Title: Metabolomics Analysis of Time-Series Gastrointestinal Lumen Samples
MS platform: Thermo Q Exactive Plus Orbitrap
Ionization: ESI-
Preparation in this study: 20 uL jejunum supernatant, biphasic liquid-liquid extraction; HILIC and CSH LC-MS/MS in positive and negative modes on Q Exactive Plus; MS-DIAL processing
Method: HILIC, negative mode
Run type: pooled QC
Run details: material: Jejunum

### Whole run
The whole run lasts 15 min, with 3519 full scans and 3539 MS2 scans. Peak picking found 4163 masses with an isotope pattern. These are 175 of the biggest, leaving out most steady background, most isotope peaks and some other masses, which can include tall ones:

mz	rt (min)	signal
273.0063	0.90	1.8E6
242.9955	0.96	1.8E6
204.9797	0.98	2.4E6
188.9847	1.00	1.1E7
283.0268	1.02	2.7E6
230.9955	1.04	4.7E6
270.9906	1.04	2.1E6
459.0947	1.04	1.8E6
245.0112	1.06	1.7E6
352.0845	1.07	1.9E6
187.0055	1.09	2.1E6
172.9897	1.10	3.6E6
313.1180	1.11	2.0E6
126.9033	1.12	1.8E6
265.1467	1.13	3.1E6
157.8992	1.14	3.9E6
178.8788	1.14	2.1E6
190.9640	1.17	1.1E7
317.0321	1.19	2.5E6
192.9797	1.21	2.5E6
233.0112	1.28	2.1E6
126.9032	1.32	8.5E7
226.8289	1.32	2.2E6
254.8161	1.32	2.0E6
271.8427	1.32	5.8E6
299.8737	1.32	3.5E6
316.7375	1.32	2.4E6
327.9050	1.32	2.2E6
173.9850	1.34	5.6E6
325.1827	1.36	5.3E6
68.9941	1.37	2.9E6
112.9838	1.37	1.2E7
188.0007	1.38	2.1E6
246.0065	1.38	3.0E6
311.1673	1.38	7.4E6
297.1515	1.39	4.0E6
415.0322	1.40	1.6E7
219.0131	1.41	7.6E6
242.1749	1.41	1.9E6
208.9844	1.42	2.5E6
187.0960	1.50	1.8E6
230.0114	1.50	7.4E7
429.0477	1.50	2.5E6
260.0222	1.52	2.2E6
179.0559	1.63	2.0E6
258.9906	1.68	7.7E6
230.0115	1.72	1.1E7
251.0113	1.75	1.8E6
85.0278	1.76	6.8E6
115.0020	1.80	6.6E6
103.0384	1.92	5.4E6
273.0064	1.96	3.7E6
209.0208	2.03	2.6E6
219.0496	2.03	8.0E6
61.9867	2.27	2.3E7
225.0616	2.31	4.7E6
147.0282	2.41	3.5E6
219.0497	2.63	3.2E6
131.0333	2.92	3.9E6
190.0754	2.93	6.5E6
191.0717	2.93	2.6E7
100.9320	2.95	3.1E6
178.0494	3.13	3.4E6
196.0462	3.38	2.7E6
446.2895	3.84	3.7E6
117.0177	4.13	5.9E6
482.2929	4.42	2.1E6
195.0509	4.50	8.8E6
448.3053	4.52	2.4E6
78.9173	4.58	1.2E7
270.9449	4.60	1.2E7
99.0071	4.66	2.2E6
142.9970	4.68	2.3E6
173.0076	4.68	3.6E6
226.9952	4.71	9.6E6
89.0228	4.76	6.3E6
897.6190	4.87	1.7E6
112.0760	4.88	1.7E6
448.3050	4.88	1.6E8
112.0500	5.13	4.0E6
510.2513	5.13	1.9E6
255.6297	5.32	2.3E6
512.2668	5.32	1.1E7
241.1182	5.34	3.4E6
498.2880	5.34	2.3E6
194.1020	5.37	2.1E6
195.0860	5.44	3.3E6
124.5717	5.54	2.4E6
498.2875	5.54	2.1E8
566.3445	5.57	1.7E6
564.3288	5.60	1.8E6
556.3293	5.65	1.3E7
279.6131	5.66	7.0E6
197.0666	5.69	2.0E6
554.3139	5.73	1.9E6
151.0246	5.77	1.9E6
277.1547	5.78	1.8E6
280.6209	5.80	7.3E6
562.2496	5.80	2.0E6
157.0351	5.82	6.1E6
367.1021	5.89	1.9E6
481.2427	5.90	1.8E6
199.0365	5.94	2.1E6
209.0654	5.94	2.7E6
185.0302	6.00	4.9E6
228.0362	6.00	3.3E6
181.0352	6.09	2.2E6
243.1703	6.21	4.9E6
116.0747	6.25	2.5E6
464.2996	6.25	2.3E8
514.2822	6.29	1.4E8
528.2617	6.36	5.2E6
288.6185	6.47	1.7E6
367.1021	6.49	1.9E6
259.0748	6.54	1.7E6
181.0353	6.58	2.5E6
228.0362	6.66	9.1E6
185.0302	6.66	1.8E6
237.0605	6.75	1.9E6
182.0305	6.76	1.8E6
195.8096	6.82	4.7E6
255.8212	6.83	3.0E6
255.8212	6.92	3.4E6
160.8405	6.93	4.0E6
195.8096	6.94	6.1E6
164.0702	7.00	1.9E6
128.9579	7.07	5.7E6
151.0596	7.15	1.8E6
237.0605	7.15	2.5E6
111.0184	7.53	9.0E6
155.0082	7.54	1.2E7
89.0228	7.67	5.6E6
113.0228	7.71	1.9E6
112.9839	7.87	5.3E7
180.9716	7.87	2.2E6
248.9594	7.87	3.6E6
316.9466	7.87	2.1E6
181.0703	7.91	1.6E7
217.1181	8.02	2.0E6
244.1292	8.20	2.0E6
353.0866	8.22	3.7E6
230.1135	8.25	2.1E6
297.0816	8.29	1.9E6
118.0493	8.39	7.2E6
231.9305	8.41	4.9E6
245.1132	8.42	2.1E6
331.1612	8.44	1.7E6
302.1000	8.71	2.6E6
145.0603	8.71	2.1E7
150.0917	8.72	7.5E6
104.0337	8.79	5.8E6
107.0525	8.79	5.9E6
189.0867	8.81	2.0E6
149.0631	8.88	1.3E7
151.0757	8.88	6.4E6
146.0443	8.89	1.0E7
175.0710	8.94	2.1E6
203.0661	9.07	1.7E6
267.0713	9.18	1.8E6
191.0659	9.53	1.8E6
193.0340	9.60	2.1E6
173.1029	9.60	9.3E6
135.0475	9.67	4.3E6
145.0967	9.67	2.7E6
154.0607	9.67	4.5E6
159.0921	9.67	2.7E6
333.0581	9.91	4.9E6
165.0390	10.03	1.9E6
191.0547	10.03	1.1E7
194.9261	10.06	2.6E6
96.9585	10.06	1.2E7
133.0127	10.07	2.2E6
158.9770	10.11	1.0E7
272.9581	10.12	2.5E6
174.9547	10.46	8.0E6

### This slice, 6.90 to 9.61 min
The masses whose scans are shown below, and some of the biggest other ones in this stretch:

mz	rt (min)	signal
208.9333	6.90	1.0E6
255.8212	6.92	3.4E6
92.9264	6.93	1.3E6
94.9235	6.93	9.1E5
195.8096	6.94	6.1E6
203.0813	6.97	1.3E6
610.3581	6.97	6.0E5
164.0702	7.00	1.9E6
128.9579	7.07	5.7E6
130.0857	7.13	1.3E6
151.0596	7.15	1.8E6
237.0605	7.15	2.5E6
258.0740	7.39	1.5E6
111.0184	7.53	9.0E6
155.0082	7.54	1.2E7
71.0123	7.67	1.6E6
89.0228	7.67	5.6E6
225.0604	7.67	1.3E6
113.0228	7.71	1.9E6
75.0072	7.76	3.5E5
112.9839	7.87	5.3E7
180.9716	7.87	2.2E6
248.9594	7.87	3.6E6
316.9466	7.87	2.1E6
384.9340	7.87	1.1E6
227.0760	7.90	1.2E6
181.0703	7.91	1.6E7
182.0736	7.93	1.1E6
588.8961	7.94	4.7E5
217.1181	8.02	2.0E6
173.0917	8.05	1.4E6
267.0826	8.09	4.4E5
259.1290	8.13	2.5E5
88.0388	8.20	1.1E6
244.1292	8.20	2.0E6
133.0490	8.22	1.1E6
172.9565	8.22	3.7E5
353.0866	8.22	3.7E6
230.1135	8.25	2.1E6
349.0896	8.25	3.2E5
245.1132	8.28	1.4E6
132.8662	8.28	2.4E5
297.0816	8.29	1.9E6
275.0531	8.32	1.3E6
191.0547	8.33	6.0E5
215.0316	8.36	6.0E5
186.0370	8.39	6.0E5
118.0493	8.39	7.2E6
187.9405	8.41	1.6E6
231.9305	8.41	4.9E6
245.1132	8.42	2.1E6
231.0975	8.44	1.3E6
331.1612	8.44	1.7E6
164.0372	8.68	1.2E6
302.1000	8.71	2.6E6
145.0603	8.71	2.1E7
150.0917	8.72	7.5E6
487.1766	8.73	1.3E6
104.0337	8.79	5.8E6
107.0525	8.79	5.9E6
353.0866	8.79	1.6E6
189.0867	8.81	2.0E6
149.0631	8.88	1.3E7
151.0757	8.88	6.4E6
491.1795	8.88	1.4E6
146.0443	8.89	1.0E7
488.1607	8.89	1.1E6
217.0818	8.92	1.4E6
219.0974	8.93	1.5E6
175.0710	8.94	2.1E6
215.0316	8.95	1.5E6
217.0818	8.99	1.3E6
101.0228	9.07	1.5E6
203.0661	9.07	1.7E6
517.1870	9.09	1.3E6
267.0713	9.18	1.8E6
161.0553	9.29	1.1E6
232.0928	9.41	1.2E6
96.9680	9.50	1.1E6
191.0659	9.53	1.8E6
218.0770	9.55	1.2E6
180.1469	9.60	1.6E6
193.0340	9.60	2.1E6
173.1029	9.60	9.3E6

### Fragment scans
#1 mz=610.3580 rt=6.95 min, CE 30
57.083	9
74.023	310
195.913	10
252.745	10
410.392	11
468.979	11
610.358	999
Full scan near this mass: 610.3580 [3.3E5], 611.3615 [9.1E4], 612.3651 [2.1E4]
C32H52NO10-; most likely C32H53NO10 as [M-H]-. No structure assigned. Confidence 0.70.
Possible structures for C32H53NO10 [M-H]- (probability): 0.42 CC(CCC(=O)NCC(=O)O)C1CCC2C3CCC4CC(OC5OC(CO)C(O)C(O)C5O)CCC4(C)C3CC(O)C12C; 0.58 not listed
Peak assignments: m/z 74.023 C2H4NO2-; m/z 610.358 C32H52NO10- precursor

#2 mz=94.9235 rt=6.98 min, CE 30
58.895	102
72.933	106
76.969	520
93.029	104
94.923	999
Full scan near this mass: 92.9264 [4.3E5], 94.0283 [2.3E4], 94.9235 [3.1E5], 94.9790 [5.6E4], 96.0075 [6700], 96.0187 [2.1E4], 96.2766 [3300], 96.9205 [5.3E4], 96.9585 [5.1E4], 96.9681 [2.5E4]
Likely inorganic or metal-containing ion. Confidence 0.65.

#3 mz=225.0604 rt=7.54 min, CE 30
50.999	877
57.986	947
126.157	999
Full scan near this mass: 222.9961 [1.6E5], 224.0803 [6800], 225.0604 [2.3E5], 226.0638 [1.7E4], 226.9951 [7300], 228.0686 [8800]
Tentative composition C7H13O8-. Much of the strong signal is not assigned to this ion.

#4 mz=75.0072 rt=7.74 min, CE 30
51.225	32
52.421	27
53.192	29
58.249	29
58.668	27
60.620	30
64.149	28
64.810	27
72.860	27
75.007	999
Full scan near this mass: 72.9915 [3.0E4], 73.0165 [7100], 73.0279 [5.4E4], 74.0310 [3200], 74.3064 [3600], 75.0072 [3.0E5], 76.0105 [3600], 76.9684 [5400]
Likely inorganic or metal-containing ion. Confidence 0.65.

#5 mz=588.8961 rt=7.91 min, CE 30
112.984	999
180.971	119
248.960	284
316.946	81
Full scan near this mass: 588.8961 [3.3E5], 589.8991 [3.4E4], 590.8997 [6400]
Likely inorganic or metal-containing ion. Confidence 0.80.

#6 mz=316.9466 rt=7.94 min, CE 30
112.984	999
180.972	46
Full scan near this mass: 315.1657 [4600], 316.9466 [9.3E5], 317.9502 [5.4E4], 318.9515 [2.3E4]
Reads as salt cluster ion (C5HO6F6Na2-). A better scan would help confirm this. Confidence 0.88.

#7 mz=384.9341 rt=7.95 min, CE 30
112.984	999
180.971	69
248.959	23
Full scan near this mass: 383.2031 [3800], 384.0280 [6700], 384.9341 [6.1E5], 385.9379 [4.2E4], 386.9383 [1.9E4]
Reads as salt cluster ion (C6O6F9Na2-). Confidence 0.96.

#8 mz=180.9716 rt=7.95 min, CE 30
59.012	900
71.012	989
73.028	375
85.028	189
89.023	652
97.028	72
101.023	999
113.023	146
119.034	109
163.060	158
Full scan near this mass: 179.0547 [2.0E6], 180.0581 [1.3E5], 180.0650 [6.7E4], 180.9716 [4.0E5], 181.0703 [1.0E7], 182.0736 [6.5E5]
Formula candidates: C4H6O4PS-, score 0.23. The spectrum may be mixed.

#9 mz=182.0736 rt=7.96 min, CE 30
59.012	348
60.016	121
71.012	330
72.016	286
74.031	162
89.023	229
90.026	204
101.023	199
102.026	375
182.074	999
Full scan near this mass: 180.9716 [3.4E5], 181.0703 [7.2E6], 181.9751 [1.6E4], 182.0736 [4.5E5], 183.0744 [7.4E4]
Ion formula C6H13O6-; adduct and structure open. The selected precursor is its M+1 isotope peak.

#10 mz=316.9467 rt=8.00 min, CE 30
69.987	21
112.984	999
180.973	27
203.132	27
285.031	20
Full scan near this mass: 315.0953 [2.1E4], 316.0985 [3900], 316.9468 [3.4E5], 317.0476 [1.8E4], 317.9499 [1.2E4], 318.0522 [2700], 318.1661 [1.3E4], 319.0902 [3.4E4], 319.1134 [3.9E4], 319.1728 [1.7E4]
Likely inorganic or metal-containing ion. Confidence 0.65.

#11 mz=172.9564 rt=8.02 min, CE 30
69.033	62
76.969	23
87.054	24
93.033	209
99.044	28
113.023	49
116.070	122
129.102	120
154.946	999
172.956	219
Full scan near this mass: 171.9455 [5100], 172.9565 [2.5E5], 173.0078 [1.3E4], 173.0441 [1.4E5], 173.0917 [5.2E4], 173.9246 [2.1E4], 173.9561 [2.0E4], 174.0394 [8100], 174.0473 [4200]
Likely inorganic or metal-containing ion. Confidence 0.80.

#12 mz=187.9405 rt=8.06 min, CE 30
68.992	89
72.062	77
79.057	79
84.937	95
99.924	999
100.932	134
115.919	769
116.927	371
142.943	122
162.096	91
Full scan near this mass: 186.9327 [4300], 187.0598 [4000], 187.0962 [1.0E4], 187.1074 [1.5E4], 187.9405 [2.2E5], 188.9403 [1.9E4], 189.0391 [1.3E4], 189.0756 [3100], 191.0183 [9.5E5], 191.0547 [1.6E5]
Likely inorganic or metal-containing ion. Confidence 0.80.

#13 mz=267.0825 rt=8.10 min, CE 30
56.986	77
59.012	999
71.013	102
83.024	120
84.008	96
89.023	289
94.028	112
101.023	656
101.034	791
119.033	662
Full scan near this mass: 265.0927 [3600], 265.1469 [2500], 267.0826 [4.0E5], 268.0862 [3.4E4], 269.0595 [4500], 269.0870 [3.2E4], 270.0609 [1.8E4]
Tentatively 2-(carbamoylamino)-2-deoxy-galactopyranose, NC(=O)NC1C(O)OC(CO)C(O)C1O or a related isomer (C7H14N2O6, [M+HCOO]-). Confidence 0.51. Class: Organooxygen compounds.
Possible structures for C7H14N2O6 [M+HCOO]- (probability): 0.25 2-(carbamoylamino)-2-deoxy-galactopyranose, NC(=O)NC1C(O)OC(CO)C(O)C1O; 0.14 Antibiotic SF 1933, NC(=O)NC(C=O)C(O)C(O)C(O)CO; 0.07 NC(=O)NC1OC(CO)C(O)C(O)C1O; 0.05 NC(=O)C1(O)OC(CO)C(O)C(O)C1N; 0.49 not listed
Peak assignments: m/z 59.012 C2H3O2-; m/z 71.013 C3H3O2-; m/z 83.024 C3H3N2O-; m/z 84.008 C3H2NO2-; m/z 89.023 C3H5O3-; m/z 94.028 C5H4NO-; m/z 101.023 C4H5O3-; m/z 101.034 C3H5N2O2-; m/z 119.033 C4H7O4-

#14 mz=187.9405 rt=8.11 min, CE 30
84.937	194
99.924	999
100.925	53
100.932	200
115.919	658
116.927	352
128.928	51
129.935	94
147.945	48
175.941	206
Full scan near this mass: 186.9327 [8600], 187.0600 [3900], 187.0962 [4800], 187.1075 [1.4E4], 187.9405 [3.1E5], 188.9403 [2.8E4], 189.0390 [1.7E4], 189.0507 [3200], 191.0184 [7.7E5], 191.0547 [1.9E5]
Likely inorganic or metal-containing ion. Confidence 0.80.

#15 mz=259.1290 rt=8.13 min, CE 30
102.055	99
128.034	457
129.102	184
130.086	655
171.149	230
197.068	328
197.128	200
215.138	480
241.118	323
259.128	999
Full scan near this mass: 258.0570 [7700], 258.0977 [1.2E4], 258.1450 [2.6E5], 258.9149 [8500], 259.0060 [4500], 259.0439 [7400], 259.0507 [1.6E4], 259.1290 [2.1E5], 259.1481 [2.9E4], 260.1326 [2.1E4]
Tentatively Leu-Glu, CC(C)CC(N)C(=O)NC(CCC(=O)O)C(=O)O or a related isomer (C11H20N2O5, [M-H]-). Confidence 0.68. Class: Carboxylic acids and derivatives.
Possible structures for C11H20N2O5 [M-H]- (probability): 0.10 Leu-Glu, CC(C)CC(N)C(=O)NC(CCC(=O)O)C(=O)O; 0.07 Isoleucylglutamate, CCC(C)C(N)C(=O)NC(CCC(=O)O)C(=O)O; 0.83 not listed
Peak assignments: m/z 102.055 C4H8NO2-; m/z 128.034 C5H6NO3-; m/z 129.102 C6H13N2O-; m/z 130.086 C6H12NO2-; m/z 171.149 C9H19N2O- loss of C2O4; m/z 197.128 C10H17N2O2- loss of CH2O3; m/z 215.138 C10H19N2O3- loss of CO2; m/z 241.118 C11H17N2O4- loss of H2O; m/z 259.128 C11H19N2O5- precursor

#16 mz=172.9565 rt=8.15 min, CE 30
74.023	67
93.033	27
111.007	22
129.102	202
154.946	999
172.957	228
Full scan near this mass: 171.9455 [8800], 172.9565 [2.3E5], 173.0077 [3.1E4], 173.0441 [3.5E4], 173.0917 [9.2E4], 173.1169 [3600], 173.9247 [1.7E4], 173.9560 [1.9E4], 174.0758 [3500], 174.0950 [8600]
Likely inorganic or metal-containing ion. Confidence 0.80.

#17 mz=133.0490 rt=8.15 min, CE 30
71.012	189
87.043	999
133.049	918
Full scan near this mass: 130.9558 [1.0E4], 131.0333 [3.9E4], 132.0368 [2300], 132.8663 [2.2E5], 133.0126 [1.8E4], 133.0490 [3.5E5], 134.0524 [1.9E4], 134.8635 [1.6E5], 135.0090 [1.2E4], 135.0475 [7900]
Tentative composition C5H9O4-. Confidence 0.90.
Peak assignments: m/z 71.012 C3H3O2- loss of C2H6O2; m/z 87.043 C4H7O2- loss of CH2O2; m/z 133.049 C5H9O4- precursor

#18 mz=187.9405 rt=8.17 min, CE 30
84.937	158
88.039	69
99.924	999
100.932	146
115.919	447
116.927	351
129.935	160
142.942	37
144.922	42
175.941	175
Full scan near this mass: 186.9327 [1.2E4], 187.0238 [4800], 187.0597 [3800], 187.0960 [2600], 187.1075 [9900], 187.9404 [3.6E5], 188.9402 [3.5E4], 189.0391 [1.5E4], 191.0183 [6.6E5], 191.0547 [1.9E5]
Likely inorganic or metal-containing ion. Confidence 0.80.

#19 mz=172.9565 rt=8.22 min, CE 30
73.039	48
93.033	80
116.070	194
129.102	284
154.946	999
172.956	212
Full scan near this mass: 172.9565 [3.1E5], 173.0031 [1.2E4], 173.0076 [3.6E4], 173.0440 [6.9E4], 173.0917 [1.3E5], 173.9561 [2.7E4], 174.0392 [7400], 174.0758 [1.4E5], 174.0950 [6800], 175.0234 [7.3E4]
Likely inorganic or metal-containing ion. Confidence 0.80.

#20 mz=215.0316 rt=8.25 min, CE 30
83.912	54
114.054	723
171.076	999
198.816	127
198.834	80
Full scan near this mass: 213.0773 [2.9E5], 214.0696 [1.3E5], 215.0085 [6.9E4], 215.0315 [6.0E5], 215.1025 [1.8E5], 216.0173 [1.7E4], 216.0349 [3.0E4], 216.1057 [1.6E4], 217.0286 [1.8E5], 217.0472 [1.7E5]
Tentative composition C5H12O7P-.

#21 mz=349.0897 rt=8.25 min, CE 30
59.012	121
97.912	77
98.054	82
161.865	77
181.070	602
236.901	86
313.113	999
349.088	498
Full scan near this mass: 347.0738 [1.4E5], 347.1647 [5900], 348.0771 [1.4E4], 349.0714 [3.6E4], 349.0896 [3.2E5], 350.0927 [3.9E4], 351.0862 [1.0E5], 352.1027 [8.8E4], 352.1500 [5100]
Formula candidates: C11H22ClO10-, score 0.13. Mass differences fit HCl to 313.113. Low-mass fragments fit 59.012 C2H3O2-.

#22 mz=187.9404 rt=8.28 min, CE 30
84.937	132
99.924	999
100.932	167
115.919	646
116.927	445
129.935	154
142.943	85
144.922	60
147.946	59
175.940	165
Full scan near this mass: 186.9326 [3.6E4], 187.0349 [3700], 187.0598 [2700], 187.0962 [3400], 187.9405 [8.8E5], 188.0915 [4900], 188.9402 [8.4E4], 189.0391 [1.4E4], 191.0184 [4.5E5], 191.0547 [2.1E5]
Likely inorganic or metal-containing ion. Confidence 0.80.

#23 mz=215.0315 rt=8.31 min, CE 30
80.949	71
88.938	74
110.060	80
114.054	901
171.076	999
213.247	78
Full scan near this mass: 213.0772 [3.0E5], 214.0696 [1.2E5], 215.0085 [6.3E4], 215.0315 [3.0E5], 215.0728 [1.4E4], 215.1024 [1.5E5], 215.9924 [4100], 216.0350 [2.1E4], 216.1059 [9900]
Tentative composition C5H12O7P-.

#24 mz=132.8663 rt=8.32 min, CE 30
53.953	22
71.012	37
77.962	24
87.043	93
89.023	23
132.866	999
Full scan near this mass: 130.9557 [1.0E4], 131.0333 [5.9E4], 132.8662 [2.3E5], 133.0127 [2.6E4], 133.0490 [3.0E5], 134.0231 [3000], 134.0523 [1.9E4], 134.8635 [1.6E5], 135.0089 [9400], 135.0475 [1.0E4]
Unassigned. The spectrum may be mixed.

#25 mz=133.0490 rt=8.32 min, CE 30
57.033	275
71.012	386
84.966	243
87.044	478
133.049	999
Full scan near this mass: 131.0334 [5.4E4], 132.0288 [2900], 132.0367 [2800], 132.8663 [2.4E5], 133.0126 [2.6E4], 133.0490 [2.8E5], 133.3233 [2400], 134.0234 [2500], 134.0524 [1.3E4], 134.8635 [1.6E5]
Tentative composition C5H9O4-. Confidence 0.80.
Peak assignments: m/z 57.033 C3H5O- loss of C2H4O3; m/z 71.012 C3H3O2- loss of C2H6O2; m/z 87.044 C4H7O2- loss of CH2O2; m/z 133.049 C5H9O4- precursor

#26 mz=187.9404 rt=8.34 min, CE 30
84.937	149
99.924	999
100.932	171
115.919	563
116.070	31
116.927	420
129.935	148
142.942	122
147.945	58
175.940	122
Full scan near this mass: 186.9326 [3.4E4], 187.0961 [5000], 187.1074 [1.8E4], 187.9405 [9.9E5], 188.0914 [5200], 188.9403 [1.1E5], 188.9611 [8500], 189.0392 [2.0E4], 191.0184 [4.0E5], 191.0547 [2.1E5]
Likely inorganic or metal-containing ion. Confidence 0.80.

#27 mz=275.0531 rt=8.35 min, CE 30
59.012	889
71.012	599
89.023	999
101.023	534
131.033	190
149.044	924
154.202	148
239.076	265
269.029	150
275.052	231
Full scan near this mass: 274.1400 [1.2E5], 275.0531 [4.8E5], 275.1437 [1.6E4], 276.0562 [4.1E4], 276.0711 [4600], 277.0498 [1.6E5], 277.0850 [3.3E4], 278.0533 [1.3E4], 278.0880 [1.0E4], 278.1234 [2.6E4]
Tentative composition C8H16ClO8-. Confidence 0.52.
Possible structures for C8H16O8 [M+Cl]- (probability): 0.30 OCC(O)C(O)C1OC(O)(CO)C(O)C1O; 0.04 OCC(O)C1OC(O)C(O)(CO)C(O)C1O; 0.03 glycero-galacto-Octulose, OCC(O)C1OC(O)(CO)C(O)C(O)C1O; 0.63 not listed
Peak assignments: m/z 59.012 C2H3O2-; m/z 71.012 C3H3O2-; m/z 89.023 C3H5O3-; m/z 101.023 C4H5O3-; m/z 131.033 C5H7O4-; m/z 149.044 C5H9O5-; m/z 239.076 C8H15O8- loss of HCl; m/z 275.052 C8H16ClO8- precursor

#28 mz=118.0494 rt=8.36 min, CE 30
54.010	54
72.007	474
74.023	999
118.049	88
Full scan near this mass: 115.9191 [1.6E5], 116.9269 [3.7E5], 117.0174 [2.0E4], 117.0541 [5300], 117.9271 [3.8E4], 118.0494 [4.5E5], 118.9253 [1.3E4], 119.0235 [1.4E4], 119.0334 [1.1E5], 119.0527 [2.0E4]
C4H8NO3-; most likely C4H9NO3 as [M-H]-. No structure assigned. A better scan would help confirm this. Confidence 0.85.
Possible structures for C4H9NO3 [M-H]- (probability): 0.33 threonine, CC(O)C(N)C(=O)O; 0.14 2,3-dihydroxybutanamide, CC(O)C(O)C(N)=O; 0.08 O-methylserine, COCC(N)C(=O)O; 0.45 not listed
Peak assignments: m/z 72.007 C2H2NO2- loss of C2H6O; m/z 74.023 C2H4NO2- loss of C2H4O; m/z 118.049 C4H8NO3- precursor

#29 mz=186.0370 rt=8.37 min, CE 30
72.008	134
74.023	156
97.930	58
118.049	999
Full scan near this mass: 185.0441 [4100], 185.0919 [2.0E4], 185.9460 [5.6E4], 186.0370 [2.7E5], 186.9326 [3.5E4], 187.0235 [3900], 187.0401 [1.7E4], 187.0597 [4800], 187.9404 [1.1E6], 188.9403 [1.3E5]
Elutes with scan 28, and together they fit one molecule, C4H9NO3, as [M-H]- there and [M-H+HCOONa]- here. The ion is then C5H9NNaO5-.
Peak assignments: m/z 72.008 C2H2NO2-; m/z 74.023 C2H4NO2-; m/z 118.049 C4H8NO3- loss of CHNaO2

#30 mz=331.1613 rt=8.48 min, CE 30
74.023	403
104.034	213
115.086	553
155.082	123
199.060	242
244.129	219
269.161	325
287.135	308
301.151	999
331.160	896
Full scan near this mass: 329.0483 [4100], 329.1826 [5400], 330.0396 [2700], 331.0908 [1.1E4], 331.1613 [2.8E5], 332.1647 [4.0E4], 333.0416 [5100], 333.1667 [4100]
C13H23N4O6-; most likely C13H24N4O6 as [M-H]-. No structure assigned. Confidence 0.93. Class: Polypeptides.
Possible structures for C13H24N4O6 [M-H]- (probability): 0.22 CC(NC(=O)CNC(=O)C(N)C(C)C)C(=O)NC(CO)C(=O)O (in silico); 0.78 not listed
Peak assignments: m/z 74.023 C2H4NO2-; m/z 104.034 C3H6NO3-; m/z 115.086 C5H11N2O-; m/z 155.082 C7H11N2O2-; m/z 269.161 C12H21N4O3- loss of CH2O3; m/z 301.151 C12H21N4O5- loss of CH2O; m/z 331.160 C13H23N4O6- precursor

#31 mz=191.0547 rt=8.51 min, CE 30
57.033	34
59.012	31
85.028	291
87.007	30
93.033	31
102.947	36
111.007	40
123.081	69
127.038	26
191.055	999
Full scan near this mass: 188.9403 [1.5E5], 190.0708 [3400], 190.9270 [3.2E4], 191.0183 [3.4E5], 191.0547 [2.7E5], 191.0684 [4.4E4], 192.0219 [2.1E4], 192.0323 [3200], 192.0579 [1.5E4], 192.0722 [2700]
[M-H]- of C7H12O6. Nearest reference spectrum Quinic acid, O=C(O)C1(O)CC(O)C(O)C(O)C1; the fit is partial, so an isomer is as likely. Class: Organic oxygen compounds > Organooxygen compounds.
Peak assignments: m/z 59.012 C2H3O2-; m/z 85.028 C4H5O2-; m/z 87.007 C3H3O3-; m/z 93.033 C6H5O-; m/z 127.038 C6H7O3- loss of CH2O2 + H2O; m/z 191.055 C7H11O6- precursor

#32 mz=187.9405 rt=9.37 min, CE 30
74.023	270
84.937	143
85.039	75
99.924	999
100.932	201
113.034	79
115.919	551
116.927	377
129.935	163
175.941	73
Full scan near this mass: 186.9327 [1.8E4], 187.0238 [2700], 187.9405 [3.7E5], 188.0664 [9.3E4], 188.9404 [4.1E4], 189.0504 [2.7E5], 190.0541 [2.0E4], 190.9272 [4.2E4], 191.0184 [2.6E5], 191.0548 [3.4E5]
Likely inorganic or metal-containing ion. Confidence 0.80.

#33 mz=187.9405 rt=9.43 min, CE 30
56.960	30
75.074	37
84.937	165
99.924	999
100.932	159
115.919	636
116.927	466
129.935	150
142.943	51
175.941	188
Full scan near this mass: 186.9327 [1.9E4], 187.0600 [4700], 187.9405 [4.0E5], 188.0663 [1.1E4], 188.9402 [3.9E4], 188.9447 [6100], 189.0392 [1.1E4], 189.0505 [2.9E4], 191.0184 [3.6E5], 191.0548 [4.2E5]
Likely inorganic or metal-containing ion. Confidence 0.80.

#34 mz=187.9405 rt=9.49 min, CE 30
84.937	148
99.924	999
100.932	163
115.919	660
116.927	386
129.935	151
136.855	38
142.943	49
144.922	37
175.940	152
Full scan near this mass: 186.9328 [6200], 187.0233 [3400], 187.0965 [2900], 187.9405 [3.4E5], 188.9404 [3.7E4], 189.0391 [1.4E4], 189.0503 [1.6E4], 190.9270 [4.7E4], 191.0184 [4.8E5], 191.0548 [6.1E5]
Likely inorganic or metal-containing ion. Confidence 0.80.

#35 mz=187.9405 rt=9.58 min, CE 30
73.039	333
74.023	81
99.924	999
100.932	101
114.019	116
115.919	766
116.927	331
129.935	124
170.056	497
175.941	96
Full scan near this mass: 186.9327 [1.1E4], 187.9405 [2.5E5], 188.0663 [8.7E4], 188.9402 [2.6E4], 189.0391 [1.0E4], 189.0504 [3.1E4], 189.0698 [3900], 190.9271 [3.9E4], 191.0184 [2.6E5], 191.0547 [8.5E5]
Likely metal adduct ion. Confidence 0.68.

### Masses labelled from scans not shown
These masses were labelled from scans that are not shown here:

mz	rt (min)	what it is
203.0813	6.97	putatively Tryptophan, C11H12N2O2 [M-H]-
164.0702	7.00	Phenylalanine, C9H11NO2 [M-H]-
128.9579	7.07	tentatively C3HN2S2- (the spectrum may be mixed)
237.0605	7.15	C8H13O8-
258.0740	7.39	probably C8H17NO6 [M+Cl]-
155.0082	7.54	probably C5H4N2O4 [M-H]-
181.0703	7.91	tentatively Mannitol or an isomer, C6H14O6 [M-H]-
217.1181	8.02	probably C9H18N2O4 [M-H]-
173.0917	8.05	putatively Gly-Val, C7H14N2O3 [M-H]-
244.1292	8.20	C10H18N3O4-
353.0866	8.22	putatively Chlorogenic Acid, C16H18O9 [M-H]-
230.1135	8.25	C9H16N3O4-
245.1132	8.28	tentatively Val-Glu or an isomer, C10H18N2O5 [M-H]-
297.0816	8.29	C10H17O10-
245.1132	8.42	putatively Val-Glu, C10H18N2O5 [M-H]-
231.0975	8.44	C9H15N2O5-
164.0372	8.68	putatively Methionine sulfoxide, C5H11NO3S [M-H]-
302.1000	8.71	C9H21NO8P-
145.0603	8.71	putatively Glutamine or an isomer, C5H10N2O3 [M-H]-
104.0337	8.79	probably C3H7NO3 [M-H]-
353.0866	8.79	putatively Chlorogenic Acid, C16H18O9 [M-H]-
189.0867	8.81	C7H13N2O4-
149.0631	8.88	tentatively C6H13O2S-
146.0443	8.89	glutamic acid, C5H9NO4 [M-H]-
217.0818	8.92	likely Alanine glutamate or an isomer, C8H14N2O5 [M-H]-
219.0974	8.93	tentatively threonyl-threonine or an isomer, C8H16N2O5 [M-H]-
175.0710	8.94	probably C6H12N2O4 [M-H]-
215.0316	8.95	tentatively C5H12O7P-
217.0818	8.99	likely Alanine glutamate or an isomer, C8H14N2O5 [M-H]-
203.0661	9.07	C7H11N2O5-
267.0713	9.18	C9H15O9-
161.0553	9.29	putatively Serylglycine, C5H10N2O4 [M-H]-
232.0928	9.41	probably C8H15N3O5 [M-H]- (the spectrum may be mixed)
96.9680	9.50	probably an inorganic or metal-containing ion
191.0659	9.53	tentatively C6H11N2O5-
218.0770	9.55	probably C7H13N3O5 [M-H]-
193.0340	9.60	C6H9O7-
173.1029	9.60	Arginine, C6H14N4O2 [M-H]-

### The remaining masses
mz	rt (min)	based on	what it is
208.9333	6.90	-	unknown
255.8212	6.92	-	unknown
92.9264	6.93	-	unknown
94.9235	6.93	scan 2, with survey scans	probably an isotope peak of 92.9264
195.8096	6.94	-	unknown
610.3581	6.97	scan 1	probably C32H53NO10 [M-H]-
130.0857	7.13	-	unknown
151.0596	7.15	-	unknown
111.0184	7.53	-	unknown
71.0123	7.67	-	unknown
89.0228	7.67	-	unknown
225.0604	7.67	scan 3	tentatively C7H13O8- (the spectrum may be mixed)
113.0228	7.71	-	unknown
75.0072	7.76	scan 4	probably an inorganic or metal-containing ion
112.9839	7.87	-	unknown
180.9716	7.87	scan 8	unknown
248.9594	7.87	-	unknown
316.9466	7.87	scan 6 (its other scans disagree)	probably a salt cluster ion
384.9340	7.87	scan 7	probably a salt cluster ion
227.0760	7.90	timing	probably [M+HCOO]- of the molecule that gives 181.0703 (tentatively Mannitol or an isomer)
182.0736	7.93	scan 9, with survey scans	probably an isotope peak of 181.0703
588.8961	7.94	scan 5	probably an inorganic or metal-containing ion
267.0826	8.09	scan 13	tentatively 2-(carbamoylamino)-2-deoxy-galactopyranose or an isomer, C7H14N2O6 [M+HCOO]-
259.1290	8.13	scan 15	tentatively Leu-Glu or an isomer, C11H20N2O5 [M-H]-
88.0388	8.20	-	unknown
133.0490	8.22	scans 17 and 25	tentatively C5H9O4-
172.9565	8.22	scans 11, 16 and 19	probably an inorganic or metal-containing ion
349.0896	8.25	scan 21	unknown
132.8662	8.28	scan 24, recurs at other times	unknown (perhaps background, or a peak's tail)
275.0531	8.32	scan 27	tentatively C8H16ClO8-
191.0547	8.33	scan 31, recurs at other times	tentatively Quinic acid or an isomer, C7H12O6 [M-H]- (perhaps background, or a peak's tail)
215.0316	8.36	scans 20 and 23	tentatively C5H12O7P-
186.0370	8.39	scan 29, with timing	probably [M-H+HCOONa]- of the molecule that gives 118.0493 (C4H9NO3)
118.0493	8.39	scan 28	probably C4H9NO3 [M-H]-
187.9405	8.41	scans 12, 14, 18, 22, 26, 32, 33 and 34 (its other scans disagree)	probably an inorganic or metal-containing ion
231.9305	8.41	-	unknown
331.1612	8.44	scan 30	probably C13H24N4O6 [M-H]-
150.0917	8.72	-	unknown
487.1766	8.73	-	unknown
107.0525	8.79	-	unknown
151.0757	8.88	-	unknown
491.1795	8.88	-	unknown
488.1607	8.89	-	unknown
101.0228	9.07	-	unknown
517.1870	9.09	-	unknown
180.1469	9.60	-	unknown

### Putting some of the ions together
- At 7.91 min, 2 masses probably come from one molecule, tentatively Mannitol or an isomer (C6H14O6): 181.0703 [M-H]- and 227.0760 [M+HCOO]-.
- At 8.39 min, 2 masses probably come from one molecule, C4H9NO3: 118.0493 [M-H]- and 186.0370 [M-H+HCOONa]-.